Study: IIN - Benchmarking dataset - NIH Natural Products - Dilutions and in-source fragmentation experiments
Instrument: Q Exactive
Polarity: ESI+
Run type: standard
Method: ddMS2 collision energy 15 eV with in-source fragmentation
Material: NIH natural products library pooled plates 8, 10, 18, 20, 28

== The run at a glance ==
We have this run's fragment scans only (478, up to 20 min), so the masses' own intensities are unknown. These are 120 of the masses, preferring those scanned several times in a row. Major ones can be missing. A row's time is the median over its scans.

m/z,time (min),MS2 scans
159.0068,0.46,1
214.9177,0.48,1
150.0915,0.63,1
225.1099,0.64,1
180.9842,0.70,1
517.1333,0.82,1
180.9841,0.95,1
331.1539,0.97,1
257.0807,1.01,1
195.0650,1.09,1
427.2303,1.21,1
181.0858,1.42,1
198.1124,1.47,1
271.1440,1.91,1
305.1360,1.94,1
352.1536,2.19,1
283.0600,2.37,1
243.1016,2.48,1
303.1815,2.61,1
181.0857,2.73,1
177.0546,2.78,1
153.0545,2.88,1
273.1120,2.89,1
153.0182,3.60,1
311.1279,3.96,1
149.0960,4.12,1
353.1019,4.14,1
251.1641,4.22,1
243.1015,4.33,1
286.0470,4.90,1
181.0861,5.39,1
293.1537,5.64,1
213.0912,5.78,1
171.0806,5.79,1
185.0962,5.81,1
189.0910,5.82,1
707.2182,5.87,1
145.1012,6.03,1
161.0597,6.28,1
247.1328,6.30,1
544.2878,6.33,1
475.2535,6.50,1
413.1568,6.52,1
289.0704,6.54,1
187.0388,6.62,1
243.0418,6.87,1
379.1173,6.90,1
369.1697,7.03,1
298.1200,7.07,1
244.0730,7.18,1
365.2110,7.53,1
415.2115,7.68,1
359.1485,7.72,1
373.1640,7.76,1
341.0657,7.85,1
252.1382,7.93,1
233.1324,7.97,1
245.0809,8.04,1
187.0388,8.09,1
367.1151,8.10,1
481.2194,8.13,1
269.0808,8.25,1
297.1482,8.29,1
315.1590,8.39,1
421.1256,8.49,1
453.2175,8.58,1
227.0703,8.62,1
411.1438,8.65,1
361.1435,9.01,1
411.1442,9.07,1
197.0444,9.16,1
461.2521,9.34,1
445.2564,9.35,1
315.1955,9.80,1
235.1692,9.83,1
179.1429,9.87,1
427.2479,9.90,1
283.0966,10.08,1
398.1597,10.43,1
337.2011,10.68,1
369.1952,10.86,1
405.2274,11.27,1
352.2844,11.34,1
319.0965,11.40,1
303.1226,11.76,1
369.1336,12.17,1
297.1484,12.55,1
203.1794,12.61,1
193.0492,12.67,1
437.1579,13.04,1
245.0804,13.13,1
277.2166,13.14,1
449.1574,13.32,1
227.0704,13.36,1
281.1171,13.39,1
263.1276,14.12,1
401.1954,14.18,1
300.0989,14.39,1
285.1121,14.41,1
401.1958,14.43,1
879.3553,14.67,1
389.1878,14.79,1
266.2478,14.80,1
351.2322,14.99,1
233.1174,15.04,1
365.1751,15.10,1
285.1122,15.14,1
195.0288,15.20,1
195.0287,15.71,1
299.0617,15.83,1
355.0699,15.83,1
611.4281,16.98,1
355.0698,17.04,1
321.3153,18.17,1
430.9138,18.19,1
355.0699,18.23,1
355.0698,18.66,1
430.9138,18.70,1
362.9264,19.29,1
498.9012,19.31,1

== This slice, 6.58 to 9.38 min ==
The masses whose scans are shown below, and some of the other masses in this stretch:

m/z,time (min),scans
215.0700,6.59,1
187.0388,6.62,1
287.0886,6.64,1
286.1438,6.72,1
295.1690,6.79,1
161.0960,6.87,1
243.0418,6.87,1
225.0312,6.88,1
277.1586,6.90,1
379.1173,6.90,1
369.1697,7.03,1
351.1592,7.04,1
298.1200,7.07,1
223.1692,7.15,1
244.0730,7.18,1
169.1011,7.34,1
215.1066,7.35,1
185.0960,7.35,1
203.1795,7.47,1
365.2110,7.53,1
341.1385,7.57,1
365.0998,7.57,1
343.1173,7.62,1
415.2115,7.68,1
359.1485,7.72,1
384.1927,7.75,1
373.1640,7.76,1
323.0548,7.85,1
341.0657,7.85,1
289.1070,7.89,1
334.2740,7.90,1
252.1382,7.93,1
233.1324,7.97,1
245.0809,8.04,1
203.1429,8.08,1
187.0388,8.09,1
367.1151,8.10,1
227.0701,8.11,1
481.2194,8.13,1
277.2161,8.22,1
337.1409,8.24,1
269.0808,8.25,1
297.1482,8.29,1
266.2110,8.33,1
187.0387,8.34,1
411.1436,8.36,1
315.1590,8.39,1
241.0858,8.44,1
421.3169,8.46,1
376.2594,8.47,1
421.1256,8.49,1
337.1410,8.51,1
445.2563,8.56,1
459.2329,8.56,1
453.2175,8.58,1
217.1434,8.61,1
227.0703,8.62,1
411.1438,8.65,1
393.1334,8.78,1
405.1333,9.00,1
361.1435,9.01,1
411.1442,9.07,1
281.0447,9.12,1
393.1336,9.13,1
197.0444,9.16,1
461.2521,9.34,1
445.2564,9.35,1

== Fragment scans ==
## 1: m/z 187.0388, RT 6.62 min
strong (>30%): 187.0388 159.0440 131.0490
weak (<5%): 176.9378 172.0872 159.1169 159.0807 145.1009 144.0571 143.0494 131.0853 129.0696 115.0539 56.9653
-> Likely formula C11H6O3 ([M+H]+, ion C11H7O3+). This scan alone may not settle the call.
Peaks:
115.0539 C9H7+ (C2O3 lost)
131.0490 C9H7O+ (C2O2 lost)
143.0494 C10H7O+ (CO2 lost)
159.0440 C10H7O2+ (CO lost)
187.0388 C11H7O3+ precursor

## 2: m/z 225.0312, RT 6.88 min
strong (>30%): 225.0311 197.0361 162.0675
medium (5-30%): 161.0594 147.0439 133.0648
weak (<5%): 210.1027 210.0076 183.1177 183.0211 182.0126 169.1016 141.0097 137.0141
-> Likely formula C11H9ClO3 ([M+H]+, ion C11H10ClO3+).
Peaks:
133.0648 C9H9O+ (C2HClO2 lost)
147.0439 C9H7O2+ (C2H3ClO lost)
161.0594 C10H9O2+ (CHClO lost)
162.0675 C10H10O2+•
197.0361 C10H10ClO2+ (CO lost)
225.0311 C11H10ClO3+ precursor

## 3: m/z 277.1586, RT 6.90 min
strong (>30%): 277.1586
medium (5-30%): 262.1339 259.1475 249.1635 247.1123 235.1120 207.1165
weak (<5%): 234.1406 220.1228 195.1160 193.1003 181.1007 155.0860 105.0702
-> Ion formula C20H21O+; adduct and structure open.
Chance of each structure for C20H22O2 [M+H-H2O]+:
0.17 uab-30, CC(=CC=CC(C)=CC(=O)O)C=C1CCCc2ccccc21
0.83 none of these
Peaks:
105.0702 C8H9+ (C12H12O lost)
155.0860 C12H11+ (C8H10O lost)
181.1007 C14H13+ (C6H8O lost)
193.1003 C15H13+ (C5H8O lost)
195.1160 C15H15+ (C5H6O lost)
207.1165 C16H15+ (C4H6O lost)
234.1406 C18H18+•
235.1120 C17H15O+ (C3H6 lost)
247.1123 C18H15O+ (C2H6 lost)
249.1635 C19H21+ (CO lost)
259.1475 C20H19+ (H2O lost)
277.1586 C20H21O+ precursor

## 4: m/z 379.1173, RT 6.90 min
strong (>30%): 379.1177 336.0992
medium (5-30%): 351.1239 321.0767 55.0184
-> Likely formula C22H18O6 ([M+H]+, ion C22H19O6+).
Chance of each structure for C22H18O6 [M+H]+:
0.15 COc1cc2oc3c(OC)c(-c4ccccc4)c(C=O)c(O)c3c2cc1OC (in silico)
0.05 COc1cc2c(cc1OC)-c1c(c(C=O)cc3ccc(O)c(OC)c13)C2=CO
0.80 none of these
Peaks:
55.0184 C3H3O+
336.0992 C20H16O5+•
379.1177 C22H19O6+ precursor

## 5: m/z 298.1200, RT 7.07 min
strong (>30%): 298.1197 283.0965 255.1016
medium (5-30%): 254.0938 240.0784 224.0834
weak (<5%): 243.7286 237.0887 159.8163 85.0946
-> Ranked ion formulas (unconfirmed): C14H21NO4P+ 0.60. Assuming C14H21NO4P+: assigned product ions: 254.0938 C12H17NO3P+, 240.0784 C11H15NO3P+. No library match.

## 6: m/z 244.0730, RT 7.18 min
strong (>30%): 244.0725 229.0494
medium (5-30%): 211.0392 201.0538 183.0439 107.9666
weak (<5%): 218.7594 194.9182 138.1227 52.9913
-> Ranked ion formulas (unconfirmed): C10H15NO4P+ 0.36. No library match.

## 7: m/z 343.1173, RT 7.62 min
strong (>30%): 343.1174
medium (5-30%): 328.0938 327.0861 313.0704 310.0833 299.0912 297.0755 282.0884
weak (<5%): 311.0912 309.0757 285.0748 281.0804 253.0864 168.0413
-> Likely formula C19H18O6 ([M+H]+, ion C19H19O6+).
Chance of each structure for C19H18O6 [M+H]+:
0.11 zapotin, COc1cccc(OC)c1-c1cc(=O)c2c(OC)c(OC)ccc2o1
0.89 none of these
Peaks:
253.0864 C16H13O3+ (C3H6O3 lost)
281.0804 C17H13O4+ (C2H6O2 lost)
282.0884 C17H14O4+•
285.0748 C16H13O5+ (C3H6O lost)
297.0755 C17H13O5+ (C2H6O lost)
299.0912 C17H15O5+ (C2H4O lost)
309.0757 C18H13O5+
310.0833 C18H14O5+•
311.0912 C18H15O5+ (CH4O lost)
313.0704 C17H13O6+ (C2H6 lost)
327.0861 C18H15O6+ (CH4 lost)
328.0938 C18H16O6+•
343.1174 C19H19O6+ precursor

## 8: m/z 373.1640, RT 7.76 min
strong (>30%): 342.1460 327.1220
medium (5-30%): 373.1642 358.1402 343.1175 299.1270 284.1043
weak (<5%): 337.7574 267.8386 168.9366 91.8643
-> Best ion formula, uncertain: C21H25O6+. May be an in-source fragment.
Peaks:
299.1270 C18H19O4+ (C3H6O2 lost)
327.1220 C19H19O5+ (C2H6O lost)
342.1460 C20H22O5+•
343.1175 C19H19O6+ (C2H6 lost)
358.1402 C20H22O6+•
373.1642 C21H25O6+ precursor

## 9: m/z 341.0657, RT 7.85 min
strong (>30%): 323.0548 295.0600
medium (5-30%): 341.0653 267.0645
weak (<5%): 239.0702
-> Likely formula C18H12O7 ([M+H]+, ion C18H13O7+).
Chance of each structure for C18H12O7 [M+H]+:
0.07 Austocystin I, COc1c2c(cc3oc4cccc(O)c4c(=O)c13)OC1OC=CC21O
0.05 O=C1C=C(O)Cc2c1c(O)c1c(O)c3c(cc1c2O)OC1OC=CC31
0.04 COc1c2c(cc3c(=O)c4cccc(O)c4oc13)OC1OC=CC21O
0.84 none of these
Peaks:
267.0645 C16H11O4+ (C2H2O3 lost)
295.0600 C17H11O5+ (CH2O2 lost)
323.0548 C18H11O6+ (H2O lost)
341.0653 C18H13O7+ precursor

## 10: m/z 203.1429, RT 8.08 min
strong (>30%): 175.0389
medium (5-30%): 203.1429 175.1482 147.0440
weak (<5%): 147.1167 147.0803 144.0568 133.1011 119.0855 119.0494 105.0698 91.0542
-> Best ion formula, uncertain: C14H19O+.

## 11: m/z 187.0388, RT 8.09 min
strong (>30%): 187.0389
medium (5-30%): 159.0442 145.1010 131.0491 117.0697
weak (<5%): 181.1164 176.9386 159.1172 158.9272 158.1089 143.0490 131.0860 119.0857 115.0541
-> Likely formula C11H6O3 ([M+H]+, ion C11H7O3+).
Chance of each structure for C11H6O3 [M+H]+:
0.16 Psoralen, O=c1ccc2cc3ccoc3cc2o1
0.10 angelicin, O=c1ccc2ccc3occc3c2o1
0.09 Pseudoisopsoralen, O=c1ccc2ccc3ccoc3c2o1
0.05 pyrano[3,2-b][1]benzofuran-2-one, O=c1ccc2oc3ccccc3c2o1
0.04 furo[2,3-g]chromen-6-one, O=c1ccc2cc3occc3cc2o1
0.56 none of these
Peaks:
115.0541 C9H7+ (C2O3 lost)
131.0491 C9H7O+ (C2O2 lost)
143.0490 C10H7O+ (CO2 lost)
159.0442 C10H7O2+ (CO lost)
187.0389 C11H7O3+ precursor

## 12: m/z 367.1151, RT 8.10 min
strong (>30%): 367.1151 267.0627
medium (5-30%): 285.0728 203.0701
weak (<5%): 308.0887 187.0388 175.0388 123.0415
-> Likely formula C19H20O6 ([M+Na]+, ion C19H20NaO6+).
Chance of each structure for C19H20O6 [M+Na]+:
0.23 Lasepitin, CC=C(C)C(=O)OC1c2c(ccc3ccc(=O)oc23)OC(C)(C)C1O
0.05 Isolaserpitin, CC=C(C)C(=O)OC1C(O)c2c(ccc3ccc(=O)oc23)OC1(C)C
0.72 none of these
Peaks:
123.0415 C5H8NaO2+
203.0701 C12H11O3+ (C7H9NaO3 lost)
267.0627 C14H12NaO4+ (C5H8O2 lost)
285.0728 C14H14NaO5+ (C5H6O lost)
367.1151 C19H20NaO6+ precursor

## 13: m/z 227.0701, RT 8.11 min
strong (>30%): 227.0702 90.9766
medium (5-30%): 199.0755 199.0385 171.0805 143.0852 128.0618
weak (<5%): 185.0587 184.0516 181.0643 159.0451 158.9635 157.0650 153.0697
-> Ion formula C14H11O3+; adduct and structure open. Some main peaks are unassigned, so the spectrum may be mixed.

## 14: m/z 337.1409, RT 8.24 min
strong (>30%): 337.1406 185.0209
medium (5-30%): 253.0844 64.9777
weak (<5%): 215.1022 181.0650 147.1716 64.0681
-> Likely formula C19H22O4 ([M+Na]+, ion C19H22NaO4+).
Chance of each structure for C19H22O4 [M+Na]+:
0.16 Anisocoumarin h, CC(C)=CC(O)CC(C)=CCOc1ccc2ccc(=O)oc2c1
0.03 C=C(C)C(O)CCC(C)=CCOc1ccc2ccc(=O)oc2c1
0.81 none of these
Peaks:
181.0650 C13H9O+ (C6H13NaO3 lost)
185.0209 C9H6NaO3+ (C10H16O lost)
337.1406 C19H22NaO4+ precursor

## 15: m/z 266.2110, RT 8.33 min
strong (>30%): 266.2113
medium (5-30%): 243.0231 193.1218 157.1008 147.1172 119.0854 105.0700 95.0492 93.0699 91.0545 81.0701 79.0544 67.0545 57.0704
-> Likely formula C16H27NO2 ([M+H]+, ion C16H28NO2+).
Peaks:
57.0704 C4H9+
67.0545 C5H7+ (C11H21NO2 lost)
79.0544 C6H7+ (C10H21NO2 lost)
81.0701 C6H9+ (C10H19NO2 lost)
91.0545 C7H7+ (C9H21NO2 lost)
93.0699 C7H9+ (C9H19NO2 lost)
95.0492 C6H7O+ (C10H21NO lost)
105.0700 C8H9+ (C8H19NO2 lost)
119.0854 C9H11+ (C7H17NO2 lost)
147.1172 C11H15+ (C5H13NO2 lost)
193.1218 C12H17O2+ (C4H11N lost)
266.2113 C16H28NO2+ precursor

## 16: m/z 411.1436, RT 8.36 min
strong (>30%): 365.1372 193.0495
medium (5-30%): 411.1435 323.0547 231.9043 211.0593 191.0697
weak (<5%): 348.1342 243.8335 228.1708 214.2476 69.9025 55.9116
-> [M+H]+ of C23H22O7; best candidate, uncertain: Tephrosin, COc1cc2c(cc1OC)C1(O)C(=O)c3ccc4c(c3OC1CO2)C=CC(C)(C)O4.
Chance of each structure for C23H22O7 [M+H]+:
0.54 Tephrosin, COc1cc2c(cc1OC)C1(O)C(=O)c3ccc4c(c3OC1CO2)C=CC(C)(C)O4
0.19 [IIN-based: Match], C=C(C)C1Cc2c(ccc3c2OC2COc4cc(OC)c(OC)cc4C2(O)C3=O)O1
0.10 COc1cc2c(cc1OC)C1(O)C(=O)c3ccc4c(c3OC1CO2)C(C)(C)C=CO4
0.09 Sarcolobine, COc1cc2c(cc1OC)C1(O)C(=O)c3ccc4c(c3OC1CO2)C1C(O4)C1(C)C
0.08 none of these
Peaks:
191.0697 C11H11O3+
193.0495 C10H9O4+
211.0593 C10H11O5+
323.0547 C18H11O6+ (C5H12O lost)
365.1372 C22H21O5+ (CH2O2 lost)
411.1435 C23H23O7+ precursor

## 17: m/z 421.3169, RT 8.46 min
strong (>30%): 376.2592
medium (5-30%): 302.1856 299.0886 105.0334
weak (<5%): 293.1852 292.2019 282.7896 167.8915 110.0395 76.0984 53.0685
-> Mass differences fit C2H7N to 376.2592. Ranked ion formulas (unconfirmed): C23H41N4O3+ 0.45. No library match.

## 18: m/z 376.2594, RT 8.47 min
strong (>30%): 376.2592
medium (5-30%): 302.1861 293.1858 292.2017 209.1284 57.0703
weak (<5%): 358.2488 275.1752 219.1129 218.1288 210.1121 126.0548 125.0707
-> [M+H]+ of C21H33N3O3, probably CC(C)(C)C(=O)Nc1cc(NC(=O)C(C)(C)C)cc(NC(=O)C(C)(C)C)c1.
Chance of each structure for C21H33N3O3 [M+H]+:
0.75 CC(C)(C)C(=O)Nc1cc(NC(=O)C(C)(C)C)cc(NC(=O)C(C)(C)C)c1
0.25 none of these
Peaks:
57.0703 C4H9+ (piece *C(C)(C)C)
126.0548 C6H8NO2+
209.1284 C11H17N2O2+ (C10H17NO lost)
210.1121 C11H16NO3+ (C10H18N2 lost)
218.1288 C12H16N3O+ (C9H18O2 lost)
219.1129 C12H15N2O2+ (C9H19NO lost)
275.1752 C16H23N2O2+ (piece *c1cc(NC(=O)C(C)(C)C)cc(NC(=O)C(C)(C)C)c1)
292.2017 C16H26N3O2+ (piece *Nc1cc(NC(=O)C(C)(C)C)cc(NC(=O)C(C)(C)C)c1)
293.1858 C16H25N2O3+ (C5H9N lost)
302.1861 C17H24N3O2+ (C4H10O lost)
358.2488 C21H32N3O2+ (H2O lost)
376.2592 C21H34N3O3+ precursor

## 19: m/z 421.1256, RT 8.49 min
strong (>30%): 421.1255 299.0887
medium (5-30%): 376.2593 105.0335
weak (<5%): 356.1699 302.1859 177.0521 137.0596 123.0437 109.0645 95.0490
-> [M+Na]+ of C22H22O7; a weak lead is COC1C=C(COC(=O)c2ccccc2)C(O)C(OC(=O)c2ccccc2)C1O or something close to it.
Chance of each structure for C22H22O7 [M+Na]+:
0.30 COC1C=C(COC(=O)c2ccccc2)C(O)C(OC(=O)c2ccccc2)C1O
0.12 COC1C=CC(OC(=O)c2ccccc2)C(O)C1(O)COC(=O)c1ccccc1
0.10 COC1C(OC(=O)c2ccccc2)C=CC(O)C1(O)COC(=O)c1ccccc1
0.06 COC1C=CC(OC(=O)c2ccccc2)C(OC(=O)c2ccccc2)C1(O)CO
0.42 none of these
Peaks:
95.0490 C6H7O+
105.0335 C7H5O+
109.0645 C7H9O+
123.0437 C7H7O2+
137.0596 C8H9O2+
299.0887 C15H16NaO5+ (C7H6O2 lost)
421.1255 C22H22NaO7+ precursor

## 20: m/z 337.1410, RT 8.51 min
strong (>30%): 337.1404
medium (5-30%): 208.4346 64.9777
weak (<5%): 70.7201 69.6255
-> Ion formula C19H22NaO4+; adduct and structure open. Another ion of the same compound would help confirm this.

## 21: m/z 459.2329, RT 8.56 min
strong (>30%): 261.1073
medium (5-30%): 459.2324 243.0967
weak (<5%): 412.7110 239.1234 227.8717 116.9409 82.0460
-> Ranked ion formulas (unconfirmed): C23H40O5PS+ 0.46; C21H35N2O9+ 0.19. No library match.

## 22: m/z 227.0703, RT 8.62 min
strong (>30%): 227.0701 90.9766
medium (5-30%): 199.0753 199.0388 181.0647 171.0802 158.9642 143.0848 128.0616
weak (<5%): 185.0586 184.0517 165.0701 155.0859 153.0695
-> Ion formula C14H11O3+; adduct and structure open.

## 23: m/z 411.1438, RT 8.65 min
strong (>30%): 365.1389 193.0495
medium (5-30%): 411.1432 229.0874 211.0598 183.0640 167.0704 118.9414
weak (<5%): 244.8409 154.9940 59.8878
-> [M+H]+ of C23H22O7; best candidate, uncertain: Tephrosin, COc1cc2c(cc1OC)C1(O)C(=O)c3ccc4c(c3OC1CO2)C=CC(C)(C)O4.
Chance of each structure for C23H22O7 [M+H]+:
0.55 Tephrosin, COc1cc2c(cc1OC)C1(O)C(=O)c3ccc4c(c3OC1CO2)C=CC(C)(C)O4
0.19 [IIN-based: Match], C=C(C)C1Cc2c(ccc3c2OC2COc4cc(OC)c(OC)cc4C2(O)C3=O)O1
0.10 COc1cc2c(cc1OC)C1(O)C(=O)c3ccc4c(c3OC1CO2)C(C)(C)C=CO4
0.09 Sarcolobine, COc1cc2c(cc1OC)C1(O)C(=O)c3ccc4c(c3OC1CO2)C1C(O4)C1(C)C
0.07 none of these
Peaks:
167.0704 C9H11O3+
193.0495 C10H9O4+
211.0598 C10H11O5+
365.1389 C22H21O5+ (CH2O2 lost)
411.1432 C23H23O7+ precursor

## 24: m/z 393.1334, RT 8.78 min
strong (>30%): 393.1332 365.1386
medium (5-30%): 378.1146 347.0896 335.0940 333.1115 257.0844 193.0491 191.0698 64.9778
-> [M+H-H2O]+ of C23H22O7; a weak lead is Tephrosin, COc1cc2c(cc1OC)C1(O)C(=O)c3ccc4c(c3OC1CO2)C=CC(C)(C)O4 or something close to it.
Chance of each structure for C23H22O7 [M+H-H2O]+:
0.14 Tephrosin, COc1cc2c(cc1OC)C1(O)C(=O)c3ccc4c(c3OC1CO2)C=CC(C)(C)O4
0.11 Sarcolobine, COc1cc2c(cc1OC)C1(O)C(=O)c3ccc4c(c3OC1CO2)C1C(O4)C1(C)C
0.06 [IIN-based: Match], C=C(C)C1Cc2c(ccc3c2OC2COc4cc(OC)c(OC)cc4C2(O)C3=O)O1
0.69 none of these
Peaks:
191.0698 C11H11O3+
193.0491 C10H9O4+
333.1115 C21H17O4+ (C2H4O2 lost)
365.1386 C22H21O5+ (CO lost)
393.1332 C23H21O6+ precursor

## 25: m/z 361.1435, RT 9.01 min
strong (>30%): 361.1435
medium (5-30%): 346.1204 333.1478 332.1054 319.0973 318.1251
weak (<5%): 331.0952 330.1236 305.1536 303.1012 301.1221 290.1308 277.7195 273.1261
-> Likely formula C23H20O4 ([M+H]+, ion C23H21O4+).
Chance of each structure for C23H20O4 [M+H]+:
0.29 COc1cccc(-c2coc3c(C)c4oc(=O)c5c(c4cc23)CCCC5)c1
0.09 COc1ccc2c(C)c(-c3cc(=O)oc4cc5c(cc34)CCCC5)oc2c1
0.06 COc1cccc(-c2coc3c2c(C)cc2oc(=O)c4c(c23)CCCC4)c1
0.05 COc1ccc(-c2coc3c(C)c4oc(=O)c5c(c4cc23)CCCC5)cc1
0.51 none of these
Peaks:
290.1308 C20H18O2+•
301.1221 C21H17O2+ (C2H4O2 lost)
303.1012 C20H15O3+ (C3H6O lost)
305.1536 C21H21O2+ (C2O2 lost)
318.1251 C21H18O3+•
333.1478 C22H21O3+ (CO lost)
346.1204 C22H18O4+•
361.1435 C23H21O4+ precursor

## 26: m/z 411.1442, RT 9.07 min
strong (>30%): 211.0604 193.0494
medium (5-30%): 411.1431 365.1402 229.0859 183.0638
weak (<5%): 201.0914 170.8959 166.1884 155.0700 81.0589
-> [M+H]+ of C23H22O7; best candidate, uncertain: Tephrosin, COc1cc2c(cc1OC)C1(O)C(=O)c3ccc4c(c3OC1CO2)C=CC(C)(C)O4.
Chance of each structure for C23H22O7 [M+H]+:
0.55 Tephrosin, COc1cc2c(cc1OC)C1(O)C(=O)c3ccc4c(c3OC1CO2)C=CC(C)(C)O4
0.19 [IIN-based: Match], C=C(C)C1Cc2c(ccc3c2OC2COc4cc(OC)c(OC)cc4C2(O)C3=O)O1
0.10 COc1cc2c(cc1OC)C1(O)C(=O)c3ccc4c(c3OC1CO2)C(C)(C)C=CO4
0.09 Sarcolobine, COc1cc2c(cc1OC)C1(O)C(=O)c3ccc4c(c3OC1CO2)C1C(O4)C1(C)C
0.07 none of these
Peaks:
155.0700 C8H11O3+
193.0494 C10H9O4+
201.0914 C13H13O2+
211.0604 C10H11O5+
229.0859 C14H13O3+ (C9H10O4 lost)
411.1431 C23H23O7+ precursor

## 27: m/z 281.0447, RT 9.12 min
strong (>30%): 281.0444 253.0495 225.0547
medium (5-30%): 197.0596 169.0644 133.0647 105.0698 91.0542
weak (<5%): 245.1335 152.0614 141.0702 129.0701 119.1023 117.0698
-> Mass differences fit CO to 253.0495. Ranked ion formulas (unconfirmed): C16H9O5+ 0.86. If right, neutral C16H8O5, [M+H]+. Assuming C16H9O5+: assigned product ions: 253.0495 C15H9O4+, 225.0547 C14H9O3+, 197.0596 C13H9O2+. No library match.

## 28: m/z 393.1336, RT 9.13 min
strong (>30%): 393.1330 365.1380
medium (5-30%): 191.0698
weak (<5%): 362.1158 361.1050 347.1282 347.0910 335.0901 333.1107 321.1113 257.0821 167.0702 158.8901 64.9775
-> Likely formula C23H22O7 ([M+H-H2O]+, ion C23H21O6+).
Chance of each structure for C23H22O7 [M+H-H2O]+:
0.15 Sarcolobine, COc1cc2c(cc1OC)C1(O)C(=O)c3ccc4c(c3OC1CO2)C1C(O4)C1(C)C
0.11 [IIN-based: Match], C=C(C)C1Cc2c(ccc3c2OC2COc4cc(OC)c(OC)cc4C2(O)C3=O)O1
0.74 none of these
Peaks:
191.0698 C11H11O3+
347.0910 C21H15O5+ (C2H6O lost)
365.1380 C22H21O5+ (CO lost)
393.1330 C23H21O6+ precursor

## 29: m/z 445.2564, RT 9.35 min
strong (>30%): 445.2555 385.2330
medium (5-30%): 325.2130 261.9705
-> Likely formula C24H38O6 ([M+Na]+, ion C24H38NaO6+).

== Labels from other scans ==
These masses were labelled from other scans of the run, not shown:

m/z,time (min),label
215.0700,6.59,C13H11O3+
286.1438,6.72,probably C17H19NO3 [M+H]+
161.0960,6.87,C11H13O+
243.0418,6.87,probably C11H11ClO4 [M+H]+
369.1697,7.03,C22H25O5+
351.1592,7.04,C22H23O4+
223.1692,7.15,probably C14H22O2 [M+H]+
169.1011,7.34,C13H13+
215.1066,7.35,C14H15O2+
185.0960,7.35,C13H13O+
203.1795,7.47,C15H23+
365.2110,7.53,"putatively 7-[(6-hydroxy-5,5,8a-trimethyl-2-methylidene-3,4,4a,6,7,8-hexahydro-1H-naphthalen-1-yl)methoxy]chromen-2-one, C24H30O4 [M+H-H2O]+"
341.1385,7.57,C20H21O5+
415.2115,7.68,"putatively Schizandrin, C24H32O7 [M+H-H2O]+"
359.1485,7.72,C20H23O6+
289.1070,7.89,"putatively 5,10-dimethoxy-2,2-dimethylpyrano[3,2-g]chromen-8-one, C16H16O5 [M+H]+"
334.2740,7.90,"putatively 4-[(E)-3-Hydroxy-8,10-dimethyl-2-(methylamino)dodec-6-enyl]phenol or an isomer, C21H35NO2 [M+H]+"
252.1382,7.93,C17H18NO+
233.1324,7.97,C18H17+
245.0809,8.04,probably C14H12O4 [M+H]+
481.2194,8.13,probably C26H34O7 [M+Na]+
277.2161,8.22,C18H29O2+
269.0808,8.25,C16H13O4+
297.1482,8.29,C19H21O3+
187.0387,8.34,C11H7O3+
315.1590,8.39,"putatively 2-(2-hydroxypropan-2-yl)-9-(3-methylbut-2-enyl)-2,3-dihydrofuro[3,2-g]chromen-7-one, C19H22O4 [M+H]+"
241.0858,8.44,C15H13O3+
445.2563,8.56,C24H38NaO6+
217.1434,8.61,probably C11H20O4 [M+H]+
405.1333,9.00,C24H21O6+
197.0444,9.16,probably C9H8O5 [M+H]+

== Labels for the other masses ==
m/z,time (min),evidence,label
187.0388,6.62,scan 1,probably C11H6O3 [M+H]+
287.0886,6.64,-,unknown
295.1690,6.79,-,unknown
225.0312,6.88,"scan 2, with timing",probably [M+H-H2O]+ of the molecule that gives 243.0418 (C11H11ClO4)
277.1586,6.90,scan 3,C20H21O+
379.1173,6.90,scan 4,probably C22H18O6 [M+H]+
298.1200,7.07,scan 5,unknown
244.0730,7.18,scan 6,unknown
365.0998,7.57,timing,probably [M+Na]+ of the molecule that gives 343.1173 (C19H18O6)
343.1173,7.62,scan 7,probably C19H18O6 [M+H]+
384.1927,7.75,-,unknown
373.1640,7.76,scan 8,tentatively C21H25O6+
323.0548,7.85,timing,probably [M+H-H2O]+ of the molecule that gives 341.0657 (C18H12O7)
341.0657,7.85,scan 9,probably C18H12O7 [M+H]+
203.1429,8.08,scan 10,tentatively C14H19O+
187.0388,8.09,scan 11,probably C11H6O3 [M+H]+
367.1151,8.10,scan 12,probably C19H20O6 [M+Na]+
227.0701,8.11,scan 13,probably C14H11O3+ (the spectrum may be mixed)
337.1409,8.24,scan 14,probably C19H22O4 [M+Na]+
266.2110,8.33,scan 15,probably C16H27NO2 [M+H]+
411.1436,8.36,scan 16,"tentatively Tephrosin, C23H22O7 [M+H]+"
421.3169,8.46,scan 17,unknown
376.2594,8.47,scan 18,"likely CC(C)(C)C(=O)Nc1cc(NC(=O)C(C)(C)C)cc(NC(=O)C(C)(C)C)c1, C21H33N3O3 [M+H]+, usually a lab contaminant"
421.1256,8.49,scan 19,"tentatively COC1C=C(COC(=O)c2ccccc2)C(O)C(OC(=O)c2ccccc2)C1O or an isomer, C22H22O7 [M+Na]+"
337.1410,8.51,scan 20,probably C19H22NaO4+
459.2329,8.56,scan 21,unknown
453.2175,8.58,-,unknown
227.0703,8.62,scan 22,probably C14H11O3+
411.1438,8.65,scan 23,"tentatively Tephrosin, C23H22O7 [M+H]+"
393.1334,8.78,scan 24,"tentatively Tephrosin or an isomer, C23H22O7 [M+H-H2O]+"
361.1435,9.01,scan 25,probably C23H20O4 [M+H]+
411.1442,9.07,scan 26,"tentatively Tephrosin, C23H22O7 [M+H]+"
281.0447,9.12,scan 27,unknown
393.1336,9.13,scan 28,probably C23H22O7 [M+H-H2O]+
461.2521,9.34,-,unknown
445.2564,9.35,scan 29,probably C24H38O6 [M+Na]+

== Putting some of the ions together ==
- At 6.87 min, 2 masses probably come from one molecule, C11H11ClO4: 243.0418 [M+H]+ and 225.0312 [M+H-H2O]+.
- At 7.62 min, 2 masses probably come from one molecule, C19H18O6: 343.1173 [M+H]+ and 365.0998 [M+Na]+.
- At 7.85 min, 2 masses probably come from one molecule, C18H12O7: 341.0657 [M+H]+ and 323.0548 [M+H-H2O]+.